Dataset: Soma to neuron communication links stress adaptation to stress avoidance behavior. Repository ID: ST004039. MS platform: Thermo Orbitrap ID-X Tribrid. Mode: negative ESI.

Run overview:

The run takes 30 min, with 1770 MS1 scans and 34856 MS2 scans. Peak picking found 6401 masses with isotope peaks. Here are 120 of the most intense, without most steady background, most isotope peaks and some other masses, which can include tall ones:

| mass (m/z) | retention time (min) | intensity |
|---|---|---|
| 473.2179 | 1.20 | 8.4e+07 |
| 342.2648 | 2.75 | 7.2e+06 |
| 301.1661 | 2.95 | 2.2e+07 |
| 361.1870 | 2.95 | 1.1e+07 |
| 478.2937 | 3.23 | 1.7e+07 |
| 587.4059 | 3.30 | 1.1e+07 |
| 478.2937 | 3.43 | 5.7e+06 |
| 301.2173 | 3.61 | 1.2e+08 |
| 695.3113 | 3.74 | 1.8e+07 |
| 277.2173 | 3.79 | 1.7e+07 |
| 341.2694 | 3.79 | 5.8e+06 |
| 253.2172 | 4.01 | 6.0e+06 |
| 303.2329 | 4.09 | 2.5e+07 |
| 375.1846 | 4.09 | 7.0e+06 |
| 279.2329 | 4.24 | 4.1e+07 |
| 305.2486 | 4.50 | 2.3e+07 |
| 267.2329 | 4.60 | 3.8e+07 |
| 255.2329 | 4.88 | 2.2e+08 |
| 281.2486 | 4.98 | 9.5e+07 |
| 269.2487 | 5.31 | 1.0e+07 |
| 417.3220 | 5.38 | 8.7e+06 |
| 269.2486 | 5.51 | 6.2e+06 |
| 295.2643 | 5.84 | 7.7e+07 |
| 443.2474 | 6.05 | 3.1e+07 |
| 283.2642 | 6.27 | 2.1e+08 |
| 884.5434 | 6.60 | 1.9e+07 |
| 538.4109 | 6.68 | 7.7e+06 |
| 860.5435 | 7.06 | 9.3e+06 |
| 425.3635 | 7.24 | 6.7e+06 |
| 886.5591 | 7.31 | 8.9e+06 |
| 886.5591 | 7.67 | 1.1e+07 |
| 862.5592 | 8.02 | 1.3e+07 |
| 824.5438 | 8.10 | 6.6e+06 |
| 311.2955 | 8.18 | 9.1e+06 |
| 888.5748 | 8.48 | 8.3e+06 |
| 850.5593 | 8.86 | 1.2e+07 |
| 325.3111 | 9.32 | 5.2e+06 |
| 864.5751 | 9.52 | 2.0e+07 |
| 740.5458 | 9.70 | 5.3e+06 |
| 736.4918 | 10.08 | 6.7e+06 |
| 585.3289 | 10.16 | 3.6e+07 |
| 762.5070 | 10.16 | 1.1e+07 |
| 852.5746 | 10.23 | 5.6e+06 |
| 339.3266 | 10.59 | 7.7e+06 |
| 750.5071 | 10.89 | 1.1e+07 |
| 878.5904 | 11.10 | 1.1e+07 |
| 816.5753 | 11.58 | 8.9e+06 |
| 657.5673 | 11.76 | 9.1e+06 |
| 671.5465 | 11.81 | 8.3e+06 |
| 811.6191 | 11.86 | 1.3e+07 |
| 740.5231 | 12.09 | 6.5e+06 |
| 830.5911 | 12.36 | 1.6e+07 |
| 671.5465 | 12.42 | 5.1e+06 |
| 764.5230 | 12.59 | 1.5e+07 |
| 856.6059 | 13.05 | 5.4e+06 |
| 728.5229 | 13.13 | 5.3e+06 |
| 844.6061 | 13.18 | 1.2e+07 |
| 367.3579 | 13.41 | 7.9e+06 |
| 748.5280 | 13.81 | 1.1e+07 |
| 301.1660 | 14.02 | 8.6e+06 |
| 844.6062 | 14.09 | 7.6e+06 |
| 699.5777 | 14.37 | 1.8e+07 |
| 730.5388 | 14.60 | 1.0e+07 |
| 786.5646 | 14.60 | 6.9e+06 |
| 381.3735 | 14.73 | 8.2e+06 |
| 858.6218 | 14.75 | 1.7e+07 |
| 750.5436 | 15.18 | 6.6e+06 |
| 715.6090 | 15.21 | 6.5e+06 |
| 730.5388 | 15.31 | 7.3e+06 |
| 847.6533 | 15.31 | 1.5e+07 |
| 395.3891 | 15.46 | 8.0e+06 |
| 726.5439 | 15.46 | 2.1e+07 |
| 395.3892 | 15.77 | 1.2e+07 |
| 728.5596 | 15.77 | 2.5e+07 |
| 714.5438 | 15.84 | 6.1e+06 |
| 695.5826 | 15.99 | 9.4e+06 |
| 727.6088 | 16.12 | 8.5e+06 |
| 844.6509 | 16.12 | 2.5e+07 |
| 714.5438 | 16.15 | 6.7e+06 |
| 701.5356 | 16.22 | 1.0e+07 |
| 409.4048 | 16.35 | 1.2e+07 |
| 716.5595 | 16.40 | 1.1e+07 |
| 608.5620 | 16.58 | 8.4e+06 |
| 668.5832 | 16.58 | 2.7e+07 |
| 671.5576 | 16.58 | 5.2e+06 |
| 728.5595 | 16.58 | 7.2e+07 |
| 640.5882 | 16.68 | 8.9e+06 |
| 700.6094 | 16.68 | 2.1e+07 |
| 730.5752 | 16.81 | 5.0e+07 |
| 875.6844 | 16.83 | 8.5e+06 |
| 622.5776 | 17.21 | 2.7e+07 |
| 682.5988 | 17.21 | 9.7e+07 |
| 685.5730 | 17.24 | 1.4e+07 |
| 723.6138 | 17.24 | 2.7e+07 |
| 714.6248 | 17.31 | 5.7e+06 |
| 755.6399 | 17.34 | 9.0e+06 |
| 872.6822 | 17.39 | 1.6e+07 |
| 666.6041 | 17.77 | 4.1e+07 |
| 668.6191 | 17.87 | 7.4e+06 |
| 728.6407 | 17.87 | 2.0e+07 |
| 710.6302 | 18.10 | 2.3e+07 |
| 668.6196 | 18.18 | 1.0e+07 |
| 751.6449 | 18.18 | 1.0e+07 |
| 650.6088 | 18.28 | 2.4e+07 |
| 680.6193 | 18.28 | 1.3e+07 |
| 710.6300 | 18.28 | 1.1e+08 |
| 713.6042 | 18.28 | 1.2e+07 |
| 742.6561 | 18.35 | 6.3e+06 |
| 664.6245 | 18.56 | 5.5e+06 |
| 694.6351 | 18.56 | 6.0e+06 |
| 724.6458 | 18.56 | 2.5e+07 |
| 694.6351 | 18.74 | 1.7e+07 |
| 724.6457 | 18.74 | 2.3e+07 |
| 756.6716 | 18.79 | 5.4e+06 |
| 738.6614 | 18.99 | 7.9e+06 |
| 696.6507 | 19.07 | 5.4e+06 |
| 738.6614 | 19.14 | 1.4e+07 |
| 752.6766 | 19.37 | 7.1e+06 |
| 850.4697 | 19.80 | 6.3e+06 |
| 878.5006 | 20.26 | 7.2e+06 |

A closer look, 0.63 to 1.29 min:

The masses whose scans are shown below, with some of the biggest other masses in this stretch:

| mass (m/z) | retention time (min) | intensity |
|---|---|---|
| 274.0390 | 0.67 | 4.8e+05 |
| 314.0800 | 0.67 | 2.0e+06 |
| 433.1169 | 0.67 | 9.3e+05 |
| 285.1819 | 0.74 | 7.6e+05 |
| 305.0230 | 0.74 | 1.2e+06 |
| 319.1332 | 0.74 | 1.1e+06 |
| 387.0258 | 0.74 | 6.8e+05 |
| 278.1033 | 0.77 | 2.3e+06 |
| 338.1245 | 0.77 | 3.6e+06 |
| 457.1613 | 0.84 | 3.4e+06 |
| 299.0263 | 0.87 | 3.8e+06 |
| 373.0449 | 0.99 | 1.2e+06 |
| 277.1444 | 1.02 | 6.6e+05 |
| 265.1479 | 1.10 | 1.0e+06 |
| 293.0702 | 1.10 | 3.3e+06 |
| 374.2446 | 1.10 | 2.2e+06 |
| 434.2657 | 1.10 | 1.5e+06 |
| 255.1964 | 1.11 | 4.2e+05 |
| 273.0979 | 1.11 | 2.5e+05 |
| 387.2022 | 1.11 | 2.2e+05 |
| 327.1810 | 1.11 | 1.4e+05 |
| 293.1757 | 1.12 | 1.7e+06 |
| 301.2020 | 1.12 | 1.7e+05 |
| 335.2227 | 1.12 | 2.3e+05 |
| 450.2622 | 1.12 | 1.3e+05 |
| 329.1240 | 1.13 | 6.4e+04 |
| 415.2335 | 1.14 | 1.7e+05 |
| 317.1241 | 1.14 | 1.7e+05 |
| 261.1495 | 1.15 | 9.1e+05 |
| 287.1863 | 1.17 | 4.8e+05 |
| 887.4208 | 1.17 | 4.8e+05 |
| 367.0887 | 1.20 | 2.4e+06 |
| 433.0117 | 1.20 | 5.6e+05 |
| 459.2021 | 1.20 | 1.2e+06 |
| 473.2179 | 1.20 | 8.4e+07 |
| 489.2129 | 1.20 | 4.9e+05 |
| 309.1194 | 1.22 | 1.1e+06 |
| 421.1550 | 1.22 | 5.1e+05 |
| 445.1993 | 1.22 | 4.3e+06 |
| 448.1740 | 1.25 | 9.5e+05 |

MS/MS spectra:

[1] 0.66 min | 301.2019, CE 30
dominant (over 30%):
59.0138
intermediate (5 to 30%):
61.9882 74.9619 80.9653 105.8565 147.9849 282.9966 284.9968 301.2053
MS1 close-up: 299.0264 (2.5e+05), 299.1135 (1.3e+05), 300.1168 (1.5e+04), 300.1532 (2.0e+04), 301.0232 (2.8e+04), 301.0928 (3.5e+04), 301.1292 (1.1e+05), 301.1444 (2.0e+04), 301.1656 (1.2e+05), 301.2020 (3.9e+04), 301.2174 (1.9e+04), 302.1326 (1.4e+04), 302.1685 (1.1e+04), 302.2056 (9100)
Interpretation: Tentative composition C16H29O5-. The spectrum may be mixed.
Fragment ions: 301.2053: precursor; 59.0138: C2H3O2-

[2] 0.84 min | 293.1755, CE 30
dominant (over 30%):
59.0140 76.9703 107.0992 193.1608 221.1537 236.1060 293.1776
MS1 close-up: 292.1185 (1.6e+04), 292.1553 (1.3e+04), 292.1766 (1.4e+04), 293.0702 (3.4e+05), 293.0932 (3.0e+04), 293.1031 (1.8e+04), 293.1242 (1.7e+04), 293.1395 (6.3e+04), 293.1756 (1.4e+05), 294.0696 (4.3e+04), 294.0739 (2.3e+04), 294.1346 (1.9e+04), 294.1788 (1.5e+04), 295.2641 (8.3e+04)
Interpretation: The ion is C17H25O4-.
Fragment ions: 293.1776: precursor; 236.1060: C13H16O4-•; 221.1537: C14H21O2-; 193.1608: C13H21O-; 59.0140: C2H3O2-

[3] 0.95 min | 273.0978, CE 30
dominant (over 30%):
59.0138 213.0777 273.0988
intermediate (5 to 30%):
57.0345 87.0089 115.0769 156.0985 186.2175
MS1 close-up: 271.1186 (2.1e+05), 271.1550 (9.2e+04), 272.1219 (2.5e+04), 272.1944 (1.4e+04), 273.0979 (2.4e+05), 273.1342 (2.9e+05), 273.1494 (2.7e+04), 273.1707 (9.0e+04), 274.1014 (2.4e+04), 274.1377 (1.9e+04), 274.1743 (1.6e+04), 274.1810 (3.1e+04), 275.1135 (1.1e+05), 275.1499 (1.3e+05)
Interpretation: The ion is C12H17O7-.
Fragment ions: 273.0988: precursor; 213.0777: C10H13O5-; 115.0769: C6H11O2-; 87.0089: C3H3O3-; 59.0138: C2H3O2-; 57.0345: C3H5O-

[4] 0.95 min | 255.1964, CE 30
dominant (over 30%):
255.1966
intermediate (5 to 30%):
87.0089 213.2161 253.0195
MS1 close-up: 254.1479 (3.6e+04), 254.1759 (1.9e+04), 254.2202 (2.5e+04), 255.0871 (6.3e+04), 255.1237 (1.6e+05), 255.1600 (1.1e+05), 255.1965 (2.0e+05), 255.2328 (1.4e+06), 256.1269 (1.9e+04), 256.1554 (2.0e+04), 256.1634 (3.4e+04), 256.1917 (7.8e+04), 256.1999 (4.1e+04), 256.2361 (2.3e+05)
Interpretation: The ion is C15H27O3-. The spectrum may be mixed.

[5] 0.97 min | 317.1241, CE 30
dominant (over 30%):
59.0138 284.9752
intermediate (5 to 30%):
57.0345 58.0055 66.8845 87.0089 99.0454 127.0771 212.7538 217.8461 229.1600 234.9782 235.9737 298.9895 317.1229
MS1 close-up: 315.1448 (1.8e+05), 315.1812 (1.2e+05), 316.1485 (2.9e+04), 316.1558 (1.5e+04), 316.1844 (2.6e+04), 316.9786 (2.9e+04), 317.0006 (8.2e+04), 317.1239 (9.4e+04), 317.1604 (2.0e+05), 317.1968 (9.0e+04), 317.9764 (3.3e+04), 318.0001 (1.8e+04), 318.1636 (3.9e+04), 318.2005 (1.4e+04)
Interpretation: Tentative composition C14H21O8-. This scan alone may not settle the call. The spectrum may be mixed.
Fragment ions: 317.1229: precursor; 127.0771: C7H11O2-; 99.0454: C5H7O2-; 87.0089: C3H3O3-; 59.0138: C2H3O2-; 57.0345: C3H5O-

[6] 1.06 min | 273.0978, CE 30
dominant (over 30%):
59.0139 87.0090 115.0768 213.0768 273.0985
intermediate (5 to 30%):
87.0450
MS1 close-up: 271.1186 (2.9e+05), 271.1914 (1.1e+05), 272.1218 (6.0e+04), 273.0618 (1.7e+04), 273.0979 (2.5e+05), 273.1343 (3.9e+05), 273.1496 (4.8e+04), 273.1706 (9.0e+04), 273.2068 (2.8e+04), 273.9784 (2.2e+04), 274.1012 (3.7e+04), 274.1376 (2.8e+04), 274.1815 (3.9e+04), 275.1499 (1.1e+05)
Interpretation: The ion is C12H17O7-.
Fragment ions: 273.0985: precursor; 213.0768: C10H13O5-; 115.0768: C6H11O2-; 87.0450: C4H7O2-; 87.0090: C3H3O3-; 59.0139: C2H3O2-

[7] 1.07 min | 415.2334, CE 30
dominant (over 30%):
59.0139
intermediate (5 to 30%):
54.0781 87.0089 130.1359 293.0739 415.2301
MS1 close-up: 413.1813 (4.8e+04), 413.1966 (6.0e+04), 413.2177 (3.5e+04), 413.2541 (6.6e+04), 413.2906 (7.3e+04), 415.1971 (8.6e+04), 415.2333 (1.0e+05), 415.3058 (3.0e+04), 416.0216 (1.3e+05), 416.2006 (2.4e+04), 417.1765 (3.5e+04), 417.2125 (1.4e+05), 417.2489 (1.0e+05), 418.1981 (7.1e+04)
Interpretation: The ion is C21H35O8-.
Fragment ions: 415.2301: precursor; 87.0089: C3H3O3-; 59.0139: C2H3O2-

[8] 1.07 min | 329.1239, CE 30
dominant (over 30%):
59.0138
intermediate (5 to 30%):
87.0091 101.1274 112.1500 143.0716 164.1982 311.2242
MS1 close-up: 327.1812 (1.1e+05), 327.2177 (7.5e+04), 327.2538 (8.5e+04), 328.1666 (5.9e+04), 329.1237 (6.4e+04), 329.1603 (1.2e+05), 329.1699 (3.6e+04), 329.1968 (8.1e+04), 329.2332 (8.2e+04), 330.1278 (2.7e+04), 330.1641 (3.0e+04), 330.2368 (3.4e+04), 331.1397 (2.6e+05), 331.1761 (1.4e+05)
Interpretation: Formula: undetermined. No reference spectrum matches. The spectrum may be mixed.

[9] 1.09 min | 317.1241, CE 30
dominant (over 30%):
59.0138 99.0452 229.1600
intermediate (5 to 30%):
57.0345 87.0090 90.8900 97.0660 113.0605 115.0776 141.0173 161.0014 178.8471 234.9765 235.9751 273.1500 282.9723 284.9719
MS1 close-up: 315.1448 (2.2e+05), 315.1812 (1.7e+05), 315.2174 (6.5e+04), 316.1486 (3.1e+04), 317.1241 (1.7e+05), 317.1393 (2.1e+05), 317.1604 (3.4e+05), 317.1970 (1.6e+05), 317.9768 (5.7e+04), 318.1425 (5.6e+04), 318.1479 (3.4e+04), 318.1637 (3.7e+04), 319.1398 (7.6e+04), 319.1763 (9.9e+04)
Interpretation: Tentative composition C14H21O8-. This scan alone may not settle the call. The spectrum may be mixed.
Fragment ions: 113.0605: C6H9O2-; 99.0452: C5H7O2-; 97.0660: C6H9O-; 87.0090: C3H3O3-; 59.0138: C2H3O2-; 57.0345: C3H5O-

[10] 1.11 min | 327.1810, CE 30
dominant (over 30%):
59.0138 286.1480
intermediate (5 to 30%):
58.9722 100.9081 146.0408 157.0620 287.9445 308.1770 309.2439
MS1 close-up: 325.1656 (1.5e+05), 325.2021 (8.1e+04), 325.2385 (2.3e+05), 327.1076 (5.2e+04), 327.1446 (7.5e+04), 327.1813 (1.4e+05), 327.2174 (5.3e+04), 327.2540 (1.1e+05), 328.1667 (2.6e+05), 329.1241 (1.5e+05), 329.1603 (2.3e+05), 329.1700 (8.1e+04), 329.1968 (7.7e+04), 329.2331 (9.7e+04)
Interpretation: Tentative composition C17H27O6-. The spectrum may be mixed.

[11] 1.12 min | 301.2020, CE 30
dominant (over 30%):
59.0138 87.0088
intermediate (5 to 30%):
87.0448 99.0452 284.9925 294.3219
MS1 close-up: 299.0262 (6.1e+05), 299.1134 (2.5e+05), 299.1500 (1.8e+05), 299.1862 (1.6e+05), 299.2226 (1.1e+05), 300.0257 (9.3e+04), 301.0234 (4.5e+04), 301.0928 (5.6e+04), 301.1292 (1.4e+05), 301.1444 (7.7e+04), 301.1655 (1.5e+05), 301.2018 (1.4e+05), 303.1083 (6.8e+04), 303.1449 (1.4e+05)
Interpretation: Tentative composition C16H29O5-. The spectrum may be mixed.
Fragment ions: 99.0452: C5H7O2-; 87.0448: C4H7O2-; 87.0088: C3H3O3-; 59.0138: C2H3O2-

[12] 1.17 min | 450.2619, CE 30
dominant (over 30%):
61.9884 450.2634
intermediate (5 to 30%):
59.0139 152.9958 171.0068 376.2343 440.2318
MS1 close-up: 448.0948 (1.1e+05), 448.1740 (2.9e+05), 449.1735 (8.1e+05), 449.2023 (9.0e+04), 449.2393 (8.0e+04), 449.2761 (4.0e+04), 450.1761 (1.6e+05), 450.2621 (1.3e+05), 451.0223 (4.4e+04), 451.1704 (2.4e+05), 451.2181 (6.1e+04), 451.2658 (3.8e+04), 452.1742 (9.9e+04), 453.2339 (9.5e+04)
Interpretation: Tentative composition C21H41NO7P-. Class: Glycerophospholipids. The spectrum may be mixed.
Fragment ions: 450.2634: precursor; 171.0068: C3H8O6P-; 152.9958: C3H6O5P-; 59.0139: C2H3O2-

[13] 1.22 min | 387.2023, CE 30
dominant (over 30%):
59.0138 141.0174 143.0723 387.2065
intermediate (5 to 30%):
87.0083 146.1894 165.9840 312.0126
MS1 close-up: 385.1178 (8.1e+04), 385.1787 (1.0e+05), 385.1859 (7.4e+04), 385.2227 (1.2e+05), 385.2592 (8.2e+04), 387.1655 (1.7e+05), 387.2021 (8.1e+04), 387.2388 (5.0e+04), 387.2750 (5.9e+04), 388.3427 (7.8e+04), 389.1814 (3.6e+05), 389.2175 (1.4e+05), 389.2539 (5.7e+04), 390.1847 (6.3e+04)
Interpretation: Formula: undetermined. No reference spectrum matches. The spectrum may be mixed.

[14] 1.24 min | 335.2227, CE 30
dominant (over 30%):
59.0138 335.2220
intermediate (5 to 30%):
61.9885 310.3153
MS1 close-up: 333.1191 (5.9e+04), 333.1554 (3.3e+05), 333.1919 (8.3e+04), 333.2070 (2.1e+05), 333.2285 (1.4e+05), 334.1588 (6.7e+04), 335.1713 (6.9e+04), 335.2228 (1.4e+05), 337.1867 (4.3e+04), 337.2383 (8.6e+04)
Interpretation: Tentative composition C20H31O4-.

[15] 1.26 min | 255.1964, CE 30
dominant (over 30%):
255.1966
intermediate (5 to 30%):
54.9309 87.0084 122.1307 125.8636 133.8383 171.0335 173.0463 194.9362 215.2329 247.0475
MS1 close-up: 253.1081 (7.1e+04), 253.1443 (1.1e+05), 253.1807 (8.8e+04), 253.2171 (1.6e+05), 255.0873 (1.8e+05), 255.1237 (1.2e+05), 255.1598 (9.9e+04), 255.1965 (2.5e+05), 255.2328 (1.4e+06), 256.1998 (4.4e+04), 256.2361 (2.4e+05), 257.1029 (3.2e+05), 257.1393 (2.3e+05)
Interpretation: Tentative composition C15H27O3-. This scan alone may not settle the call. The spectrum may be mixed.

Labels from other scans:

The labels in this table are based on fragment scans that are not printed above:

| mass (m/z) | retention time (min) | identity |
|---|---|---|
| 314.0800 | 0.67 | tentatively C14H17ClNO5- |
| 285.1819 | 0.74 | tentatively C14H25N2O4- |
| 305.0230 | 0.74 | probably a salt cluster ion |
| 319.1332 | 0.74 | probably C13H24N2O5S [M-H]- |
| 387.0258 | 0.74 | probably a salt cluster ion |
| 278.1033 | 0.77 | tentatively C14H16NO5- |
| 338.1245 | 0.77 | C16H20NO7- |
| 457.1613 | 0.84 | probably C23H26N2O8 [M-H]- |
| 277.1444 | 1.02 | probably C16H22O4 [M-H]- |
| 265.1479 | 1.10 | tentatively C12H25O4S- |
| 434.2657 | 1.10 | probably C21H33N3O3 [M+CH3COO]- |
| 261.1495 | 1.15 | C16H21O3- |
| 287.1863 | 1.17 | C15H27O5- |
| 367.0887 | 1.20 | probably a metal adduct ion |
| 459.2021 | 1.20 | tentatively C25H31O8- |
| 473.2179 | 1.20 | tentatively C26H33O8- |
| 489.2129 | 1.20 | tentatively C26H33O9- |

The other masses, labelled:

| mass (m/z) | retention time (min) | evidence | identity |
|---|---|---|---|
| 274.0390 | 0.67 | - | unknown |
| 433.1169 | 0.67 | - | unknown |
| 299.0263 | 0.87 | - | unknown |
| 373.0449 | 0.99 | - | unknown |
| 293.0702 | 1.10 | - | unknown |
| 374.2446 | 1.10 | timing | probably [M-H]- of the molecule that gives 434.2657 (C21H33N3O3) |
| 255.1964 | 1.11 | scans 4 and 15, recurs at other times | probably C15H27O3- (the spectrum may be mixed) (perhaps background, or a peak's tail) |
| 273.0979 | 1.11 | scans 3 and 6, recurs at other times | C12H17O7- (perhaps background, or a peak's tail) |
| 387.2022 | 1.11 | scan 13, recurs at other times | unknown (perhaps background, or a peak's tail) |
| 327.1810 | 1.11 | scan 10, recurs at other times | tentatively C17H27O6- (the spectrum may be mixed) (perhaps background, or a peak's tail) |
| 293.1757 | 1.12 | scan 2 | C17H25O4- |
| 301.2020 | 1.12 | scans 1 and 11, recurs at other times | tentatively C16H29O5- (the spectrum may be mixed) (perhaps background, or a peak's tail) |
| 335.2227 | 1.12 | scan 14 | tentatively C20H31O4- |
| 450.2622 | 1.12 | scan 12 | tentatively C21H41NO7P- (the spectrum may be mixed) |
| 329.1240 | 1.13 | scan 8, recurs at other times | unknown (perhaps background, or a peak's tail) |
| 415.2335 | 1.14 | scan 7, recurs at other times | C21H35O8- (perhaps background, or a peak's tail) |
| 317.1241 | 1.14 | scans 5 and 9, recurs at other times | tentatively C14H21O8- (the spectrum may be mixed) (perhaps background, or a peak's tail) |
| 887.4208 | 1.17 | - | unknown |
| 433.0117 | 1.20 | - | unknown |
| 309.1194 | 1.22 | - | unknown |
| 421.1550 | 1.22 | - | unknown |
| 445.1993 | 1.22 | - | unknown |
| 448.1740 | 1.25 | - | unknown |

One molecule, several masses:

- At 1.10 min, 2 masses probably come from one molecule, C21H33N3O3: 434.2657 [M+CH3COO]- and 374.2446 [M-H]-.